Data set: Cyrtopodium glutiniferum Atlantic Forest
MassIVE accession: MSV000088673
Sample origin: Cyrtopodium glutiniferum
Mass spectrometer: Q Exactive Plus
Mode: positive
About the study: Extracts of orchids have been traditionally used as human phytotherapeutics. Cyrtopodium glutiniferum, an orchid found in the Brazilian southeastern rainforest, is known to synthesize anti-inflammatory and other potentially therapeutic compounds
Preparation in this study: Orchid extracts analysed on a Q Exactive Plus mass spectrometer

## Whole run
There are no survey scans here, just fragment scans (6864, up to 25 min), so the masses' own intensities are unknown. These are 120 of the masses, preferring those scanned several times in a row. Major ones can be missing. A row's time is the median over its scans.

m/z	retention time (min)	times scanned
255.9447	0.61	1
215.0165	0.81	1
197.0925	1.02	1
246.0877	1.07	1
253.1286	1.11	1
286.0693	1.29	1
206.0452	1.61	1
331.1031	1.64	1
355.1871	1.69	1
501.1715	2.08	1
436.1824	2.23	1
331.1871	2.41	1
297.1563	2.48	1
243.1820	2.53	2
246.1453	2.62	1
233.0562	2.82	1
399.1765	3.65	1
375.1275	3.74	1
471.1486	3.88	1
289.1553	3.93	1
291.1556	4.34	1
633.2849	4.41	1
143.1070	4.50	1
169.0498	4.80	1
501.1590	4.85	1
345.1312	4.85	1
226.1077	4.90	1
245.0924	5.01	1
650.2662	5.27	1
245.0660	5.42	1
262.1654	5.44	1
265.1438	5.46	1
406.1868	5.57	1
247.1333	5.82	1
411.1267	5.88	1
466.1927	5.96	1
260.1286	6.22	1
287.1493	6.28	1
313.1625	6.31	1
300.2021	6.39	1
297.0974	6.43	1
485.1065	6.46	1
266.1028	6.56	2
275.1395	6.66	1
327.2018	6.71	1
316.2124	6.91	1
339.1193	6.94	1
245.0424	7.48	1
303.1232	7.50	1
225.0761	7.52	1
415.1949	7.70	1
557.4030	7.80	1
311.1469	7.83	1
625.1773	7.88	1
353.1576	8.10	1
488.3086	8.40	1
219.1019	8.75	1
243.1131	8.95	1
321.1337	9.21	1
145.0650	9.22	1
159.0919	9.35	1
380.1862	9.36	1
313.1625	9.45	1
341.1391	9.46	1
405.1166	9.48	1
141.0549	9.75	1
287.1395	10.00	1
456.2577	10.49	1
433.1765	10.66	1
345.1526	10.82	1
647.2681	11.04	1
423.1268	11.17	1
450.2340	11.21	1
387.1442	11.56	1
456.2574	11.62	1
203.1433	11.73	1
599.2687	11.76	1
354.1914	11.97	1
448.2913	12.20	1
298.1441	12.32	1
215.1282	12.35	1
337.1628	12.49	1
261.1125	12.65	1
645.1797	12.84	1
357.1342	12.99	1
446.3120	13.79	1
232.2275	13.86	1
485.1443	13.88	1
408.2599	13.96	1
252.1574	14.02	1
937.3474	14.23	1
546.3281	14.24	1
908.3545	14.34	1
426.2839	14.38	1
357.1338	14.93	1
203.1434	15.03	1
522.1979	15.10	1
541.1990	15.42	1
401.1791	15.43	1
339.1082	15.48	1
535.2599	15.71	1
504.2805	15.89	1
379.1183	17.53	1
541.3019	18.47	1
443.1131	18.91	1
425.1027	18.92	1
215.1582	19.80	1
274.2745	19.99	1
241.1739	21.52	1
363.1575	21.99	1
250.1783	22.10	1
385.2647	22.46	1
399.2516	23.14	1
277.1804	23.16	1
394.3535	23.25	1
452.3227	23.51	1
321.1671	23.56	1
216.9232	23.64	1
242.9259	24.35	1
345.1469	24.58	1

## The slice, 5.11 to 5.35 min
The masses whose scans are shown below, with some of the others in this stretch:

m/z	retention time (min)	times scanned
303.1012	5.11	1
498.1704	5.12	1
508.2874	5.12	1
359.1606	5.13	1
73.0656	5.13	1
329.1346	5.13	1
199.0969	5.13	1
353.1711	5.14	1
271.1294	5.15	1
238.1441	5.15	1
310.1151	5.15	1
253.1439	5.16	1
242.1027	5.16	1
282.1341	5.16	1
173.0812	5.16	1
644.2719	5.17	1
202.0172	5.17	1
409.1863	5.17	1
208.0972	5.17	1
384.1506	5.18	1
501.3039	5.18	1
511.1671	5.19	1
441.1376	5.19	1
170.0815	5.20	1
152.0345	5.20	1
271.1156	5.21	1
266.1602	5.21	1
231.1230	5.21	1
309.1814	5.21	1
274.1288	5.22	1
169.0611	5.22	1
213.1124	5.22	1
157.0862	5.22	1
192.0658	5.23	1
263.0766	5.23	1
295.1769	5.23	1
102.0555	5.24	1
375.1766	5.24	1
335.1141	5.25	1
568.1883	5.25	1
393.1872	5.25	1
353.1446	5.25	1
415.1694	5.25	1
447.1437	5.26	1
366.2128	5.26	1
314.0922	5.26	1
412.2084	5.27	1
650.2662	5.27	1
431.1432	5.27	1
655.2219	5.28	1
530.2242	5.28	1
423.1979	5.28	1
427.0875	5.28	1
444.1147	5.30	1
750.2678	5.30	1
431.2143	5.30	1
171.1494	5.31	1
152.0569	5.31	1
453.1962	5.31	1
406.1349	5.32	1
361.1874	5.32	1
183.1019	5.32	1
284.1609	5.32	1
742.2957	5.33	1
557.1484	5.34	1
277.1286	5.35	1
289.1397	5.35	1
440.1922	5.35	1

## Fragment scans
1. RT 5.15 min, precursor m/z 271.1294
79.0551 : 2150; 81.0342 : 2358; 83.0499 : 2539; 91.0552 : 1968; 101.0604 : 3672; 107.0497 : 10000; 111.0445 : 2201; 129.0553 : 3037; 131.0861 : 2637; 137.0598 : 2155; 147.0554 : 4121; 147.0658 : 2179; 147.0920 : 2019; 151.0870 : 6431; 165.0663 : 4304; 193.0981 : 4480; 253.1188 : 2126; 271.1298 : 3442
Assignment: Ion formula probably C12H19N2O5+. Estimated probability 0.83.
Assigned peaks:
  m/z 271.1298 C12H19N2O5+ (precursor)
  m/z 253.1188 C12H17N2O4+
  m/z 193.0981 C10H13N2O2+
  m/z 165.0663 C8H9N2O2+
  m/z 151.0870 C8H11N2O+
  m/z 147.0920 C9H11N2+
  m/z 147.0658 C6H11O4+
  m/z 147.0554 C8H7N2O+
  m/z 137.0598 C8H9O2+
  m/z 131.0861 C10H11+
  m/z 129.0553 C6H9O3+
  m/z 111.0445 C6H7O2+
  m/z 107.0497 C7H7O+
  m/z 101.0604 C5H9O2+
  m/z 91.0552 C7H7+
  m/z 83.0499 C5H7O+
  m/z 81.0342 C5H5O+
  m/z 79.0551 C6H7+

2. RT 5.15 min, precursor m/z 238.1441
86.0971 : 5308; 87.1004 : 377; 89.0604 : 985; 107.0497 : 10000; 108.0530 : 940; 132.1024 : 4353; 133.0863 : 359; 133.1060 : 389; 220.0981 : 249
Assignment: Ion C13H20NO3+, likely [M+H]+ of C13H19NO3; structure open. Estimated probability 0.99. Class: Carboxylic acids and derivatives.
Assigned peaks:
  m/z 132.1024 C6H14NO2+
  m/z 107.0497 C7H7O+
  m/z 86.0971 C5H12N+

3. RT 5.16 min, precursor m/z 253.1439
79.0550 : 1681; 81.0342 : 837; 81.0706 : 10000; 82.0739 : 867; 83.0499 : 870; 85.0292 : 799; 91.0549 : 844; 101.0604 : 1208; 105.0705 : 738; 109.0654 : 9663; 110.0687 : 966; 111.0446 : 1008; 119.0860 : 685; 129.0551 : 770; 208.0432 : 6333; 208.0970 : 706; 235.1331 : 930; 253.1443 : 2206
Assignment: The ion is C14H21O4+. Estimated probability 1.00.
Assigned peaks:
  m/z 253.1443 C14H21O4+ (precursor)
  m/z 235.1331 C14H19O3+
  m/z 129.0551 C6H9O3+
  m/z 119.0860 C9H11+
  m/z 111.0446 C6H7O2+
  m/z 109.0654 C7H9O+
  m/z 105.0705 C8H9+
  m/z 101.0604 C5H9O2+
  m/z 91.0549 C7H7+
  m/z 85.0292 C4H5O2+
  m/z 83.0499 C5H7O+
  m/z 81.0706 C6H9+
  m/z 81.0342 C5H5O+
  m/z 79.0550 C6H7+

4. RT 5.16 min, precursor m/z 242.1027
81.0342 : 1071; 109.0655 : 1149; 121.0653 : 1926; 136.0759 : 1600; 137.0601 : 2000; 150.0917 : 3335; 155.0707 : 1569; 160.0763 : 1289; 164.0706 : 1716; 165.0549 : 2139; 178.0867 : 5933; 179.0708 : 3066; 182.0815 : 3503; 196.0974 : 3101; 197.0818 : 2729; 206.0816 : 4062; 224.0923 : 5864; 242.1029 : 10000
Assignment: Ion C11H16NO5+, likely [M+H]+ of C11H15NO5; structure open. Estimated probability 0.84.
Assigned peaks:
  m/z 242.1029 C11H16NO5+ (precursor)
  m/z 224.0923 C11H14NO4+
  m/z 206.0816 C11H12NO3+
  m/z 197.0818 C10H13O4+
  m/z 196.0974 C10H14NO3+
  m/z 182.0815 C9H12NO3+
  m/z 179.0708 C10H11O3+
  m/z 178.0867 C10H12NO2+
  m/z 165.0549 C9H9O3+
  m/z 164.0706 C9H10NO2+
  m/z 160.0763 C10H10NO+
  m/z 155.0707 C8H11O3+
  m/z 150.0917 C9H12NO+
  m/z 137.0601 C8H9O2+
  m/z 136.0759 C8H10NO+
  m/z 121.0653 C8H9O+
  m/z 109.0655 C7H9O+
  m/z 81.0342 C5H5O+

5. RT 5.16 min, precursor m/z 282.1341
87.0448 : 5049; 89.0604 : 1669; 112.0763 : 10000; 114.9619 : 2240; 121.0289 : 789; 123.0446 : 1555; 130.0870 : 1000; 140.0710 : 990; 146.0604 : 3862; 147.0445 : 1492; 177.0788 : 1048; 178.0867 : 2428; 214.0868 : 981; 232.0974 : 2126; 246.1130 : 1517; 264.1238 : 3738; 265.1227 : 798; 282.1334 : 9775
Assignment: Ion C14H20NO5+, likely [M+H]+ of C14H19NO5; structure open. Estimated probability 0.83.
Assigned peaks:
  m/z 282.1334 C14H20NO5+ (precursor)
  m/z 264.1238 C14H18NO4+
  m/z 246.1130 C14H16NO3+
  m/z 232.0974 C13H14NO3+
  m/z 214.0868 C13H12NO2+
  m/z 178.0867 C10H12NO2+
  m/z 177.0788 C10H11NO2+•
  m/z 147.0445 C9H7O2+
  m/z 146.0604 C9H8NO+
  m/z 140.0710 C7H10NO2+
  m/z 130.0870 C6H12NO2+
  m/z 123.0446 C7H7O2+
  m/z 121.0289 C7H5O2+
  m/z 112.0763 C6H10NO+
  m/z 89.0604 C4H9O2+
  m/z 87.0448 C4H7O2+

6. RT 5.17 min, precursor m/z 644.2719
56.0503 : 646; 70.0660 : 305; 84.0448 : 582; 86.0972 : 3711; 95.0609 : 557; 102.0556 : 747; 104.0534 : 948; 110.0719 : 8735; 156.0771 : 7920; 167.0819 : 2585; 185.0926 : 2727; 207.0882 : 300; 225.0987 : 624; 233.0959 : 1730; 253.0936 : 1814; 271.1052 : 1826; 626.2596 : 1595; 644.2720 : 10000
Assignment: Ion C26H42N7O10S+, likely [M+H]+ of C26H41N7O10S; structure open. Estimated probability 0.99. Class: Carboxylic acids and derivatives.
Assigned peaks:
  m/z 644.2720 C26H42N7O10S+ (precursor)
  m/z 271.1052 C10H15N4O5+
  m/z 185.0926 C8H13N2O3+
  m/z 167.0819 C8H11N2O2+
  m/z 156.0771 C6H10N3O2+
  m/z 110.0719 C5H8N3+
  m/z 104.0534 C4H10NS+
  m/z 102.0556 C4H8NO2+
  m/z 95.0609 C5H7N2+
  m/z 86.0972 C5H12N+
  m/z 84.0448 C4H6NO+
  m/z 56.0503 C3H6N+

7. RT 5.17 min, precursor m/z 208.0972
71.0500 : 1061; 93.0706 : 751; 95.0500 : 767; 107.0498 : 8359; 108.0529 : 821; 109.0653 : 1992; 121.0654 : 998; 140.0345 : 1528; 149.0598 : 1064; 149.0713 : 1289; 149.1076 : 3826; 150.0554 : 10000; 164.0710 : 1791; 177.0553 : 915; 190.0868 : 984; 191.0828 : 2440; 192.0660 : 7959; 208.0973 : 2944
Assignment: The ion is C11H14NO3+. Estimated probability 0.99.
Assigned peaks:
  m/z 208.0973 C11H14NO3+ (precursor)
  m/z 192.0660 C10H10NO3+
  m/z 190.0868 C11H12NO2+
  m/z 177.0553 C10H9O3+
  m/z 164.0710 C9H10NO2+
  m/z 150.0554 C8H8NO2+
  m/z 149.0598 C9H9O2+
  m/z 140.0345 C6H6NO3+
  m/z 121.0654 C8H9O+
  m/z 109.0653 C7H9O+
  m/z 107.0498 C7H7O+
  m/z 95.0500 C6H7O+
  m/z 93.0706 C7H9+
  m/z 71.0500 C4H7O+

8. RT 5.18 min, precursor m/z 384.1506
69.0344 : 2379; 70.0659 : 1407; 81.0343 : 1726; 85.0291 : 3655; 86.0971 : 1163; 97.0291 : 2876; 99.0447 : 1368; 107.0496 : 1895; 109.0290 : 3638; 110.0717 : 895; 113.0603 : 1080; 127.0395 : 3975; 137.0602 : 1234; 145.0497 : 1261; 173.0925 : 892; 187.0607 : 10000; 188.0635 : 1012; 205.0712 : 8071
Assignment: Ion C14H26NO11+, likely [M+NH4]+ of C14H22O11; structure open. Estimated probability 0.93.
Assigned peaks:
  m/z 205.0712 C8H13O6+
  m/z 187.0607 C8H11O5+
  m/z 145.0497 C6H9O4+
  m/z 137.0602 C8H9O2+
  m/z 127.0395 C6H7O3+
  m/z 113.0603 C6H9O2+
  m/z 109.0290 C6H5O2+
  m/z 107.0496 C7H7O+
  m/z 99.0447 C5H7O2+
  m/z 97.0291 C5H5O2+
  m/z 85.0291 C4H5O2+
  m/z 81.0343 C5H5O+
  m/z 69.0344 C4H5O+

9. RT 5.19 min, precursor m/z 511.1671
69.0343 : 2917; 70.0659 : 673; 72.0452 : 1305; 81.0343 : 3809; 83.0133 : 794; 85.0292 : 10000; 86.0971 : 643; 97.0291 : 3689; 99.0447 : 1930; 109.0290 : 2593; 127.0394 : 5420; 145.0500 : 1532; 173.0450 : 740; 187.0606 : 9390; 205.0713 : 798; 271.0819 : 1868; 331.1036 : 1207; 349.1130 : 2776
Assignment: The ion is C20H31O15+. Estimated probability 0.93.
Assigned peaks:
  m/z 331.1036 C14H19O9+
  m/z 271.0819 C12H15O7+
  m/z 205.0713 C8H13O6+
  m/z 187.0606 C8H11O5+
  m/z 173.0450 C7H9O5+
  m/z 145.0500 C6H9O4+
  m/z 127.0394 C6H7O3+
  m/z 109.0290 C6H5O2+
  m/z 99.0447 C5H7O2+
  m/z 97.0291 C5H5O2+
  m/z 85.0292 C4H5O2+
  m/z 83.0133 C4H3O2+
  m/z 81.0343 C5H5O+
  m/z 69.0343 C4H5O+

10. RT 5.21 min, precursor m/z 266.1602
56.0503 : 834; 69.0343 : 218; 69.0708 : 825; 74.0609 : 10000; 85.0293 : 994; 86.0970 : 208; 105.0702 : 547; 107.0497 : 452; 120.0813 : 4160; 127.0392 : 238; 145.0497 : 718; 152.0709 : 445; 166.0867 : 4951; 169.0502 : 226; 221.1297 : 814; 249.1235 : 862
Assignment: The ion is C11H24NO6+. Estimated probability 0.95.
Assigned peaks:
  m/z 166.0867 C9H12NO2+
  m/z 152.0709 C8H10NO2+
  m/z 145.0497 C6H9O4+
  m/z 107.0497 C7H7O+
  m/z 105.0702 C8H9+
  m/z 85.0293 C4H5O2+
  m/z 69.0708 C5H9+

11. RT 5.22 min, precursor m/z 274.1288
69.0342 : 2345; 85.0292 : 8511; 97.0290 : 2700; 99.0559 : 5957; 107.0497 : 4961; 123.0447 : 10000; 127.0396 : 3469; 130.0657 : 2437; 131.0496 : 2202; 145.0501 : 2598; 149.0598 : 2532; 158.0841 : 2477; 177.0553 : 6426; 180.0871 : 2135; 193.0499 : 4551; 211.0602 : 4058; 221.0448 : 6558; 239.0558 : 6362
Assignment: The ion is C12H20NO6+. Estimated probability 1.00.
Assigned peaks:
  m/z 193.0499 C10H9O4+
  m/z 180.0871 C6H14NO5+
  m/z 177.0553 C10H9O3+
  m/z 149.0598 C9H9O2+
  m/z 145.0501 C6H9O4+
  m/z 131.0496 C9H7O+
  m/z 127.0396 C6H7O3+
  m/z 123.0447 C7H7O2+
  m/z 107.0497 C7H7O+
  m/z 97.0290 C5H5O2+
  m/z 85.0292 C4H5O2+
  m/z 69.0342 C4H5O+

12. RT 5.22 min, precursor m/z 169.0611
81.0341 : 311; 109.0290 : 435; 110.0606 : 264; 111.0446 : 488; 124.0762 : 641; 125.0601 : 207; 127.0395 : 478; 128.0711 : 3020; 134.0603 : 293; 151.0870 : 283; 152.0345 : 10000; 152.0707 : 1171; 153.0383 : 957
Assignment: The ion is C7H9N2O3+. Estimated probability 0.97.
Assigned peaks:
  m/z 152.0345 C7H6NO3+
  m/z 127.0395 C6H7O3+
  m/z 111.0446 C6H7O2+
  m/z 109.0290 C6H5O2+

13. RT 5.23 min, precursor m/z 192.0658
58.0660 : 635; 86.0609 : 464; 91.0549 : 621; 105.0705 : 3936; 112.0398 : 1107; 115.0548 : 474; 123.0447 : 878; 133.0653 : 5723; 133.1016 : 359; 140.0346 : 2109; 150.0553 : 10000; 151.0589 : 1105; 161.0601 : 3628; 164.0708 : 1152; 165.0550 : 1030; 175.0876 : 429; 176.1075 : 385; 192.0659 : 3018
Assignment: The ion is C10H10NO3+. Estimated probability 0.96.
Assigned peaks:
  m/z 192.0659 C10H10NO3+ (precursor)
  m/z 165.0550 C9H9O3+
  m/z 164.0708 C9H10NO2+
  m/z 150.0553 C8H8NO2+
  m/z 140.0346 C6H6NO3+
  m/z 133.0653 C9H9O+
  m/z 123.0447 C7H7O2+
  m/z 115.0548 C9H7+
  m/z 112.0398 C5H6NO2+
  m/z 105.0705 C8H9+
  m/z 91.0549 C7H7+

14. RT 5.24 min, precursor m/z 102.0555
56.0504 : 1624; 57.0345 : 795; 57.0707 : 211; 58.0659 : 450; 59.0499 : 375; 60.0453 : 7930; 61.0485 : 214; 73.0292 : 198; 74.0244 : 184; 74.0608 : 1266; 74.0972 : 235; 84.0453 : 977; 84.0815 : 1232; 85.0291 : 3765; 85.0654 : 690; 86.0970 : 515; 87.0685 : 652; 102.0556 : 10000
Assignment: The ion is C4H8NO2+. Estimated probability 0.99.
Assigned peaks:
  m/z 102.0556 C4H8NO2+ (precursor)
  m/z 85.0291 C4H5O2+
  m/z 84.0453 C4H6NO+
  m/z 74.0608 C3H8NO+
  m/z 60.0453 C2H6NO+
  m/z 59.0499 C3H7O+
  m/z 58.0659 C3H8N+
  m/z 57.0345 C3H5O+
  m/z 56.0504 C3H6N+

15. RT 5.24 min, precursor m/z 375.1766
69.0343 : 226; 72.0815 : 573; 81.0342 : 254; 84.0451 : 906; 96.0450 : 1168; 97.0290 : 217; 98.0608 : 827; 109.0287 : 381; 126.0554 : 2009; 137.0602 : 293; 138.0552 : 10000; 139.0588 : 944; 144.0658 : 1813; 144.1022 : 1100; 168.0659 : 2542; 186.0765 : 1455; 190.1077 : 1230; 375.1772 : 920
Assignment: Ion formula probably C16H27N2O8+. Estimated probability 0.83.
Assigned peaks:
  m/z 375.1772 C16H27N2O8+ (precursor)
  m/z 190.1077 C8H16NO4+
  m/z 186.0765 C8H12NO4+
  m/z 168.0659 C8H10NO3+
  m/z 144.1022 C7H14NO2+
  m/z 144.0658 C6H10NO3+
  m/z 138.0552 C7H8NO2+
  m/z 126.0554 C6H8NO2+
  m/z 98.0608 C5H8NO+
  m/z 96.0450 C5H6NO+
  m/z 84.0451 C4H6NO+
  m/z 72.0815 C4H10N+

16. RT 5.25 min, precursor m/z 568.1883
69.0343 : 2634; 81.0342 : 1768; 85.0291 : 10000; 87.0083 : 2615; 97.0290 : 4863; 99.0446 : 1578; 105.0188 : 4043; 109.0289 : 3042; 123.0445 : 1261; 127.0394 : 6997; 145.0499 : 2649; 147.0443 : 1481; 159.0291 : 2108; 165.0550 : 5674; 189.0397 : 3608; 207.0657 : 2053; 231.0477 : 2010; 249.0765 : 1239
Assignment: Ion C22H34NO16+, likely [M+NH4]+ of C22H30O16; structure open. Estimated probability 0.99. Class: Organooxygen compounds.
Assigned peaks:
  m/z 249.0765 C13H13O5+
  m/z 207.0657 C11H11O4+
  m/z 189.0397 C7H9O6+
  m/z 165.0550 C9H9O3+
  m/z 159.0291 C6H7O5+
  m/z 147.0443 C9H7O2+
  m/z 145.0499 C6H9O4+
  m/z 127.0394 C6H7O3+
  m/z 123.0445 C7H7O2+
  m/z 109.0289 C6H5O2+
  m/z 105.0188 C3H5O4+
  m/z 99.0446 C5H7O2+
  m/z 97.0290 C5H5O2+
  m/z 87.0083 C3H3O3+
  m/z 85.0291 C4H5O2+
  m/z 81.0342 C5H5O+
  m/z 69.0343 C4H5O+

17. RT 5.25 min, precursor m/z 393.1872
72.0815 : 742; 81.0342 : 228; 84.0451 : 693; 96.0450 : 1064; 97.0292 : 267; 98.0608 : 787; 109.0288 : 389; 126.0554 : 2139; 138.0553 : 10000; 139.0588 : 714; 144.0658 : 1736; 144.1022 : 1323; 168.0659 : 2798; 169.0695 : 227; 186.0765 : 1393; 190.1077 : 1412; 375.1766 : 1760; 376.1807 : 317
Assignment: Ion C16H29N2O9+, likely [M+H]+ of C16H28N2O9; structure open. Estimated probability 1.00.
Possible structures for C16H28N2O9 [M+H]+ (probability):
  CC(=O)NC1C(O)OC(CO)C(O)C1OC(C)C(=O)NC(C(=O)O)C(C)C (in silico): 10%
  CC(=O)NC(C=O)C(OC(C)C(=O)NC(C(=O)O)C(C)C)C(O)C(O)CO (in silico): 3%
  not listed: 87%
Assigned peaks:
  m/z 190.1077 C8H16NO4+
  m/z 186.0765 C8H12NO4+
  m/z 168.0659 C8H10NO3+
  m/z 144.1022 C7H14NO2+
  m/z 144.0658 C6H10NO3+
  m/z 138.0553 C7H8NO2+
  m/z 126.0554 C6H8NO2+
  m/z 98.0608 C5H8NO+
  m/z 96.0450 C5H6NO+
  m/z 84.0451 C4H6NO+
  m/z 72.0815 C4H10N+

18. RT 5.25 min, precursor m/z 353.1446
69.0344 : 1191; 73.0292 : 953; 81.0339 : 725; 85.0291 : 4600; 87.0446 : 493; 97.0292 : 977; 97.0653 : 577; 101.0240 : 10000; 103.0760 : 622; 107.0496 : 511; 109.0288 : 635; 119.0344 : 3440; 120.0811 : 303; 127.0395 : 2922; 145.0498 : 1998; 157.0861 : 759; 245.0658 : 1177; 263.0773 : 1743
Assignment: Ion C14H25O10+, likely [M+H]+ of C14H24O10; structure open. Estimated probability 0.98. Class: Saccharolipids.
Assigned peaks:
  m/z 263.0773 C10H15O8+
  m/z 157.0861 C8H13O3+
  m/z 145.0498 C6H9O4+
  m/z 127.0395 C6H7O3+
  m/z 119.0344 C4H7O4+
  m/z 109.0288 C6H5O2+
  m/z 107.0496 C7H7O+
  m/z 103.0760 C5H11O2+
  m/z 101.0240 C4H5O3+
  m/z 97.0653 C6H9O+
  m/z 97.0292 C5H5O2+
  m/z 87.0446 C4H7O2+
  m/z 85.0291 C4H5O2+
  m/z 81.0339 C5H5O+
  m/z 73.0292 C3H5O2+
  m/z 69.0344 C4H5O+

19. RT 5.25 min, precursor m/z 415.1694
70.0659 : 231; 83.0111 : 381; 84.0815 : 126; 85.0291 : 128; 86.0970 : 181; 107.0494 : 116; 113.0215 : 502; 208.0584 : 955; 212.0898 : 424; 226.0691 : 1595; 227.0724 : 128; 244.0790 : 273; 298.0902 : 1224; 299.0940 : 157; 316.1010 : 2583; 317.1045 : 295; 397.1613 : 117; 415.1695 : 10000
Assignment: Comes out with scan 17, and the two masses fit one molecule, C16H28N2O9, as [M+H]+ there and [M+Na]+ here. That would make the ion C16H28N2NaO9+.
Possible structures for C16H28N2O9 [M+Na]+ (probability):
  CC(=O)NC1C(O)OC(CO)C(O)C1OC(C)C(=O)NC(C(=O)O)C(C)C (in silico): 11%
  CC(=O)NC(C=O)C(OC(C)C(=O)NC(C(=O)O)C(C)C)C(O)C(O)CO (in silico): 7%
  not listed: 82%
Assigned peaks:
  m/z 415.1695 C16H28N2NaO9+ (precursor)
  m/z 397.1613 C16H26N2NaO8+
  m/z 316.1010 C11H19NNaO8+
  m/z 226.0691 C8H13NNaO5+
  m/z 212.0898 C8H15NNaO4+
  m/z 208.0584 C8H11NNaO4+
  m/z 113.0215 C3H6NaO3+
  m/z 107.0494 C7H7O+
  m/z 86.0970 C5H12N+
  m/z 85.0291 C4H5O2+
  m/z 84.0815 C5H10N+
  m/z 83.0111 C2H4NaO2+
  m/z 70.0659 C4H8N+

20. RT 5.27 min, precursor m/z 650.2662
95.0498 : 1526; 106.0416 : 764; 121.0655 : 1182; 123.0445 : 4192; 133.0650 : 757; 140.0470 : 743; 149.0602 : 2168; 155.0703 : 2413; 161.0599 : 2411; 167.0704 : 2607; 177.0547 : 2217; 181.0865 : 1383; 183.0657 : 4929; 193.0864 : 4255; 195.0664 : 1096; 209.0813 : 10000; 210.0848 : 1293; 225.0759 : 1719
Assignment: Ion C28H44NO16+, likely [M+NH4]+ of C28H40O16; structure open. Estimated probability 1.00.
Assigned peaks:
  m/z 225.0759 C11H13O5+
  m/z 209.0813 C11H13O4+
  m/z 195.0664 C10H11O4+
  m/z 193.0864 C11H13O3+
  m/z 183.0657 C9H11O4+
  m/z 181.0865 C10H13O3+
  m/z 177.0547 C10H9O3+
  m/z 167.0704 C9H11O3+
  m/z 161.0599 C10H9O2+
  m/z 155.0703 C8H11O3+
  m/z 149.0602 C9H9O2+
  m/z 133.0650 C9H9O+
  m/z 123.0445 C7H7O2+
  m/z 121.0655 C8H9O+
  m/z 95.0498 C6H7O+

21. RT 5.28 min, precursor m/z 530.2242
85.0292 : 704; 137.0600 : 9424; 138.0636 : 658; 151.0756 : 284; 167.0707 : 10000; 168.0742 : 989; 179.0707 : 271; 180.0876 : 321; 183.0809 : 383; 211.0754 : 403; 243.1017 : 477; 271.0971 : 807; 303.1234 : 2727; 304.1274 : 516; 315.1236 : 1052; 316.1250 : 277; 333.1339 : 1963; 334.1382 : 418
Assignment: Ion C24H36NO12+, likely [M+NH4]+ of C24H32O12; structure open. Estimated probability 0.96.
Assigned peaks:
  m/z 303.1234 C17H19O5+
  m/z 271.0971 C16H15O4+
  m/z 167.0707 C9H11O3+
  m/z 137.0600 C8H9O2+
  m/z 85.0292 C4H5O2+

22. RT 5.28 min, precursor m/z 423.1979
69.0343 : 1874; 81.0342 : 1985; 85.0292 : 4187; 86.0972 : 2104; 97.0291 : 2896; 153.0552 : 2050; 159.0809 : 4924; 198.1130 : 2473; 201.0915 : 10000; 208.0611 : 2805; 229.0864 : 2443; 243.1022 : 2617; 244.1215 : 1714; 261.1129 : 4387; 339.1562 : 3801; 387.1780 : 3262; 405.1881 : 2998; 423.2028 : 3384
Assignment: Ion C17H31N2O10+; neutral C17H30N2O10, RDBE 4; structure open.
Assigned peaks:
  m/z 423.2028 C17H31N2O10+ (precursor)
  m/z 405.1881 C17H29N2O9+
  m/z 387.1780 C17H27N2O8+
  m/z 339.1562 C16H23N2O6+
  m/z 261.1129 C15H17O4+
  m/z 244.1215 C14H16N2O2+•
  m/z 243.1022 C15H15O3+
  m/z 229.0864 C14H13O3+
  m/z 208.0611 C10H10NO4+
  m/z 201.0915 C13H13O2+
  m/z 198.1130 C10H16NO3+
  m/z 159.0809 C11H11O+
  m/z 153.0552 C8H9O3+
  m/z 97.0291 C5H5O2+
  m/z 86.0972 C5H12N+
  m/z 85.0292 C4H5O2+
  m/z 81.0342 C5H5O+
  m/z 69.0343 C4H5O+

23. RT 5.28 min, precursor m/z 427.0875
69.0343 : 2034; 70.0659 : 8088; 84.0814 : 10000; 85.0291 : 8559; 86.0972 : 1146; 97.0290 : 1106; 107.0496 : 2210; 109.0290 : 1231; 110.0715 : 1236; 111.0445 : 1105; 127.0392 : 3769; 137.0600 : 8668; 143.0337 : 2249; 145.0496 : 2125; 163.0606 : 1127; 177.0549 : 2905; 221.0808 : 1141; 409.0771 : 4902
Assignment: Precursor loses H2O to 409.0771. Low-mass fragments fit 127.0392 C6H7O3+, 111.0445 C6H7O2+, 110.0715 C5H8N3+, 109.0290 C6H5O2+, 107.0496 C7H7O+, 97.0290 C5H5O2+, 86.0972 C5H12N+, 85.0291 C4H5O2+, 84.0814 C5H10N+, 70.0659 C4H8N+, 69.0343 C4H5O+.

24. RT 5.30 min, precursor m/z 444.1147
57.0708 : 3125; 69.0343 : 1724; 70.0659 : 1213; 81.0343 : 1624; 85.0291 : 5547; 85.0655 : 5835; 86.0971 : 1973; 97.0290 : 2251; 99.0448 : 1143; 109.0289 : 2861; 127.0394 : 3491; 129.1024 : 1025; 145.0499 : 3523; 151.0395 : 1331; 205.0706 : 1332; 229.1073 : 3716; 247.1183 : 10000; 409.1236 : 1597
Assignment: Ion formula probably C18H22NO12+. Estimated probability 0.83.
Assigned peaks:
  m/z 229.1073 C11H17O5+
  m/z 151.0395 C8H7O3+
  m/z 145.0499 C6H9O4+
  m/z 127.0394 C6H7O3+
  m/z 109.0289 C6H5O2+
  m/z 99.0448 C5H7O2+
  m/z 97.0290 C5H5O2+
  m/z 86.0971 C5H12N+
  m/z 85.0655 C5H9O+
  m/z 85.0291 C4H5O2+
  m/z 81.0343 C5H5O+
  m/z 70.0659 C4H8N+
  m/z 69.0343 C4H5O+
  m/z 57.0708 C4H9+

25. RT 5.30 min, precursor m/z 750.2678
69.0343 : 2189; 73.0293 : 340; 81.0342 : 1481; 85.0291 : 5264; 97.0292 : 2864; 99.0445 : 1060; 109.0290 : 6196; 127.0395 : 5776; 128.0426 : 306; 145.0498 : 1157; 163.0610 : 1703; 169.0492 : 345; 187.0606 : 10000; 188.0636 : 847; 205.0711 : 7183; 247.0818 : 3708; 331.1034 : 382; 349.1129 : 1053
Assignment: Ion C28H48NO22+, likely [M+NH4]+ of C28H44O22; structure open. Estimated probability 0.97.
Assigned peaks:
  m/z 247.0818 C10H15O7+
  m/z 205.0711 C8H13O6+
  m/z 187.0606 C8H11O5+
  m/z 163.0610 C6H11O5+
  m/z 145.0498 C6H9O4+
  m/z 127.0395 C6H7O3+
  m/z 109.0290 C6H5O2+
  m/z 99.0445 C5H7O2+
  m/z 97.0292 C5H5O2+
  m/z 85.0291 C4H5O2+
  m/z 81.0342 C5H5O+
  m/z 69.0343 C4H5O+

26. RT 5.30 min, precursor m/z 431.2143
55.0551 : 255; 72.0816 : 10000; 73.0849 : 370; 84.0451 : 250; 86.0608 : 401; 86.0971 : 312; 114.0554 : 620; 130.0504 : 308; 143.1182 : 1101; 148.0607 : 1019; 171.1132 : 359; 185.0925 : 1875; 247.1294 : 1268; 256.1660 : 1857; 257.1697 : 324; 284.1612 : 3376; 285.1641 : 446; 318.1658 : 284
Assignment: Ion C18H31N4O8+, likely [M+H]+ of C18H30N4O8; structure open. Estimated probability 1.00. Class: Carboxylic acids and derivatives.
Possible structures for C18H30N4O8 [M+H]+ (probability):
  CC(=O)NC(C)C(=O)NC(C)C(=O)NC(C(=O)NC(CCC(=O)O)C(=O)O)C(C)C (in silico): 19%
  not listed: 81%
Assigned peaks:
  m/z 284.1612 C13H22N3O4+
  m/z 256.1660 C12H22N3O3+
  m/z 247.1294 C10H19N2O5+
  m/z 185.0925 C8H13N2O3+
  m/z 148.0607 C5H10NO4+
  m/z 143.1182 C7H15N2O+
  m/z 114.0554 C5H8NO2+
  m/z 86.0608 C4H8NO+
  m/z 72.0816 C4H10N+

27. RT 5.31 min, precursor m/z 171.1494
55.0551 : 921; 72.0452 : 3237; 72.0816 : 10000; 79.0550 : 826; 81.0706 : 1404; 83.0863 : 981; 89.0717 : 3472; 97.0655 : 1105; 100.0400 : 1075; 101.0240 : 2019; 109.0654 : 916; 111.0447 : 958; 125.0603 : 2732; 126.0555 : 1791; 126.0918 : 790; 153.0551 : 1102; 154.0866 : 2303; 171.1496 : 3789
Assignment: Ion C9H19N2O+, likely [M+H]+ of C9H18N2O; structure open. Estimated probability 0.92.
Assigned peaks:
  m/z 171.1496 C9H19N2O+ (precursor)
  m/z 126.0918 C7H12NO+
  m/z 97.0655 C6H9O+
  m/z 89.0717 C3H9N2O+
  m/z 83.0863 C6H11+
  m/z 81.0706 C6H9+
  m/z 79.0550 C6H7+
  m/z 72.0816 C4H10N+
  m/z 72.0452 C3H6NO+
  m/z 55.0551 C4H7+

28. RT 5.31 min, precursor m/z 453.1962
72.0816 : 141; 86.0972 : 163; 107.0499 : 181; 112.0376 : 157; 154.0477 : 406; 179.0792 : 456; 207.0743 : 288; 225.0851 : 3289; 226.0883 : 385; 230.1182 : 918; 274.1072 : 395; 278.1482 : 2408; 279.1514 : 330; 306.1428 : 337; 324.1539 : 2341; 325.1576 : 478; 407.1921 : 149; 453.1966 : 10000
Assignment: Appears at about the same time as scan 26, and the two masses fit one molecule, C18H30N4O8, as [M+H]+ there and [M+Na]+ here. The ion is then C18H30N4NaO8+.
Assigned peaks:
  m/z 453.1966 C18H30N4NaO8+ (precursor)
  m/z 407.1921 C17H28N4NaO6+
  m/z 324.1539 C13H23N3NaO5+
  m/z 278.1482 C12H21N3NaO3+
  m/z 274.1072 C13H17NNaO4+
  m/z 230.1182 C14H16NO2+
  m/z 154.0477 C5H9NNaO3+
  m/z 112.0376 C3H7NNaO2+
  m/z 107.0499 C7H7O+
  m/z 86.0972 C5H12N+
  m/z 72.0816 C4H10N+

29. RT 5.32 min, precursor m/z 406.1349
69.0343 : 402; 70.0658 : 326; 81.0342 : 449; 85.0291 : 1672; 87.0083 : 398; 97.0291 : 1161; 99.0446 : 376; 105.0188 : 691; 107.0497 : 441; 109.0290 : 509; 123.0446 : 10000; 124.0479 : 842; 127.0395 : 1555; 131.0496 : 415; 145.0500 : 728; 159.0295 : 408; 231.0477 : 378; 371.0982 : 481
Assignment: Ion C16H24NO11+, likely [M+NH4]+ of C16H20O11; structure open. Estimated probability 0.99. Class: Organooxygen compounds.
Assigned peaks:
  m/z 371.0982 C16H19O10+
  m/z 159.0295 C6H7O5+
  m/z 145.0500 C6H9O4+
  m/z 131.0496 C9H7O+
  m/z 127.0395 C6H7O3+
  m/z 123.0446 C7H7O2+
  m/z 109.0290 C6H5O2+
  m/z 107.0497 C7H7O+
  m/z 105.0188 C3H5O4+
  m/z 97.0291 C5H5O2+
  m/z 85.0291 C4H5O2+
  m/z 81.0342 C5H5O+
  m/z 69.0343 C4H5O+

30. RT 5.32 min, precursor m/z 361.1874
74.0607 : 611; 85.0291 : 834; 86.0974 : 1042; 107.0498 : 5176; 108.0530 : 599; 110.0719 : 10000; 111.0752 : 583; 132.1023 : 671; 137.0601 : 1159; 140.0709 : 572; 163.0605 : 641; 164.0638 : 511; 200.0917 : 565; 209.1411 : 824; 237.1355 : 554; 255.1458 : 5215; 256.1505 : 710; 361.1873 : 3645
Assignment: Ion C18H25N4O4+, likely [M+H]+ of C18H24N4O4; structure open. Estimated probability 0.96. Class: Carboxylic acids and derivatives.
Assigned peaks:
  m/z 361.1873 C18H25N4O4+ (precursor)
  m/z 255.1458 C11H19N4O3+
  m/z 237.1355 C11H17N4O2+
  m/z 209.1411 C10H17N4O+
  m/z 140.0709 C7H10NO2+
  m/z 137.0601 C8H9O2+
  m/z 132.1023 C6H14NO2+
  m/z 110.0719 C5H8N3+
  m/z 107.0498 C7H7O+
  m/z 86.0974 C5H12N+
  m/z 85.0291 C4H5O2+
  m/z 74.0607 C3H8NO+

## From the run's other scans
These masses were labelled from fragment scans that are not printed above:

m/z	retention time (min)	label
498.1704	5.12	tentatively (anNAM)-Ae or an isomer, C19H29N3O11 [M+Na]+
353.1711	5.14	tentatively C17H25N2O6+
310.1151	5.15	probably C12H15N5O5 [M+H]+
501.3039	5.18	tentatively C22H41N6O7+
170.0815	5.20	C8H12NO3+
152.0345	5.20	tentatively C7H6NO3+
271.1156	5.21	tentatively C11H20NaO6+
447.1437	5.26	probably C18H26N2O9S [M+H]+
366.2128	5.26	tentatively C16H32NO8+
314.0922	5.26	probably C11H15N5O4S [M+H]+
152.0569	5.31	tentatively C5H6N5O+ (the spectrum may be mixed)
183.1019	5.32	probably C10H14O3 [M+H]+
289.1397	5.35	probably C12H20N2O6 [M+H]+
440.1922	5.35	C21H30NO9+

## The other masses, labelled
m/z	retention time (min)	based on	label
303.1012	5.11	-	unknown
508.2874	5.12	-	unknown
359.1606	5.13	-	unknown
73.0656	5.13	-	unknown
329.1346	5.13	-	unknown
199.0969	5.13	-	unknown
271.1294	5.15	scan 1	tentatively C12H19N2O5+
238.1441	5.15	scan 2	probably C13H19NO3 [M+H]+
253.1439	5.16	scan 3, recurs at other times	C14H21O4+ (perhaps background, or a peak's tail)
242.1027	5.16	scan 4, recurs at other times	probably C11H15NO5 [M+H]+ (perhaps background, or a peak's tail)
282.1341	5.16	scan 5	probably C14H19NO5 [M+H]+
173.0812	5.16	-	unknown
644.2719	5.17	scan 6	probably C26H41N7O10S [M+H]+
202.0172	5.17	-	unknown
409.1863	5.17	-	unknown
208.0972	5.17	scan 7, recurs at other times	C11H14NO3+ (perhaps background, or a peak's tail)
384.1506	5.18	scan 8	probably C14H22O11 [M+NH4]+
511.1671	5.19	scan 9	C20H31O15+
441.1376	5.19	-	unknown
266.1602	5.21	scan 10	C11H24NO6+
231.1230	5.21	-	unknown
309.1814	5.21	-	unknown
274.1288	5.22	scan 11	C12H20NO6+
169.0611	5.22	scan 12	C7H9N2O3+
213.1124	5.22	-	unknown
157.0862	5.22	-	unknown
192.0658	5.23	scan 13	C10H10NO3+
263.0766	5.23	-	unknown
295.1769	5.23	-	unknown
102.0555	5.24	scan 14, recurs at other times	C4H8NO2+ (perhaps background, or a peak's tail)
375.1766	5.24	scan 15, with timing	probably [M+H-H2O]+ of the molecule that gives 393.1872 (C16H28N2O9)
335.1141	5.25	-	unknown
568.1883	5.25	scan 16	probably C22H30O16 [M+NH4]+
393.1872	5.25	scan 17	probably C16H28N2O9 [M+H]+
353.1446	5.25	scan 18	probably C14H24O10 [M+H]+
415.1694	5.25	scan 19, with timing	probably [M+Na]+ of the molecule that gives 393.1872 (C16H28N2O9)
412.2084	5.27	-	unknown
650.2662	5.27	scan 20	probably C28H40O16 [M+NH4]+
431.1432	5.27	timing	probably [M+K]+ of the molecule that gives 393.1872 (C16H28N2O9)
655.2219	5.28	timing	probably [M+Na]+ of the molecule that gives 650.2662 (C28H40O16)
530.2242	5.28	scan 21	probably C24H32O12 [M+NH4]+
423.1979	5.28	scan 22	C17H31N2O10+
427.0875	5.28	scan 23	unknown
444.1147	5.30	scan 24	tentatively C18H22NO12+
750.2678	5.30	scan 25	probably C28H44O22 [M+NH4]+
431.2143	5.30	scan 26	probably C18H30N4O8 [M+H]+
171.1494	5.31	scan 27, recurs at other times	probably C9H18N2O [M+H]+ (perhaps background, or a peak's tail)
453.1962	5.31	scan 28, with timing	probably [M+Na]+ of the molecule that gives 431.2143 (C18H30N4O8)
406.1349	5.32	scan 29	probably C16H20O11 [M+NH4]+
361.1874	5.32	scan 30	probably C18H24N4O4 [M+H]+
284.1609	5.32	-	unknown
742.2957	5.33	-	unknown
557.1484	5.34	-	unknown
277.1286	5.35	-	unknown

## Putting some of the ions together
- At 5.25 min, 4 masses probably come from one molecule, C16H28N2O9: 393.1872 [M+H]+, 415.1694 [M+Na]+, 431.1432 [M+K]+ and 375.1766 [M+H-H2O]+.
- At 5.27 min, 2 masses probably come from one molecule, C28H40O16: 650.2662 [M+NH4]+ and 655.2219 [M+Na]+.
- At 5.30 min, 2 masses probably come from one molecule, C18H30N4O8: 431.2143 [M+H]+ and 453.1962 [M+Na]+.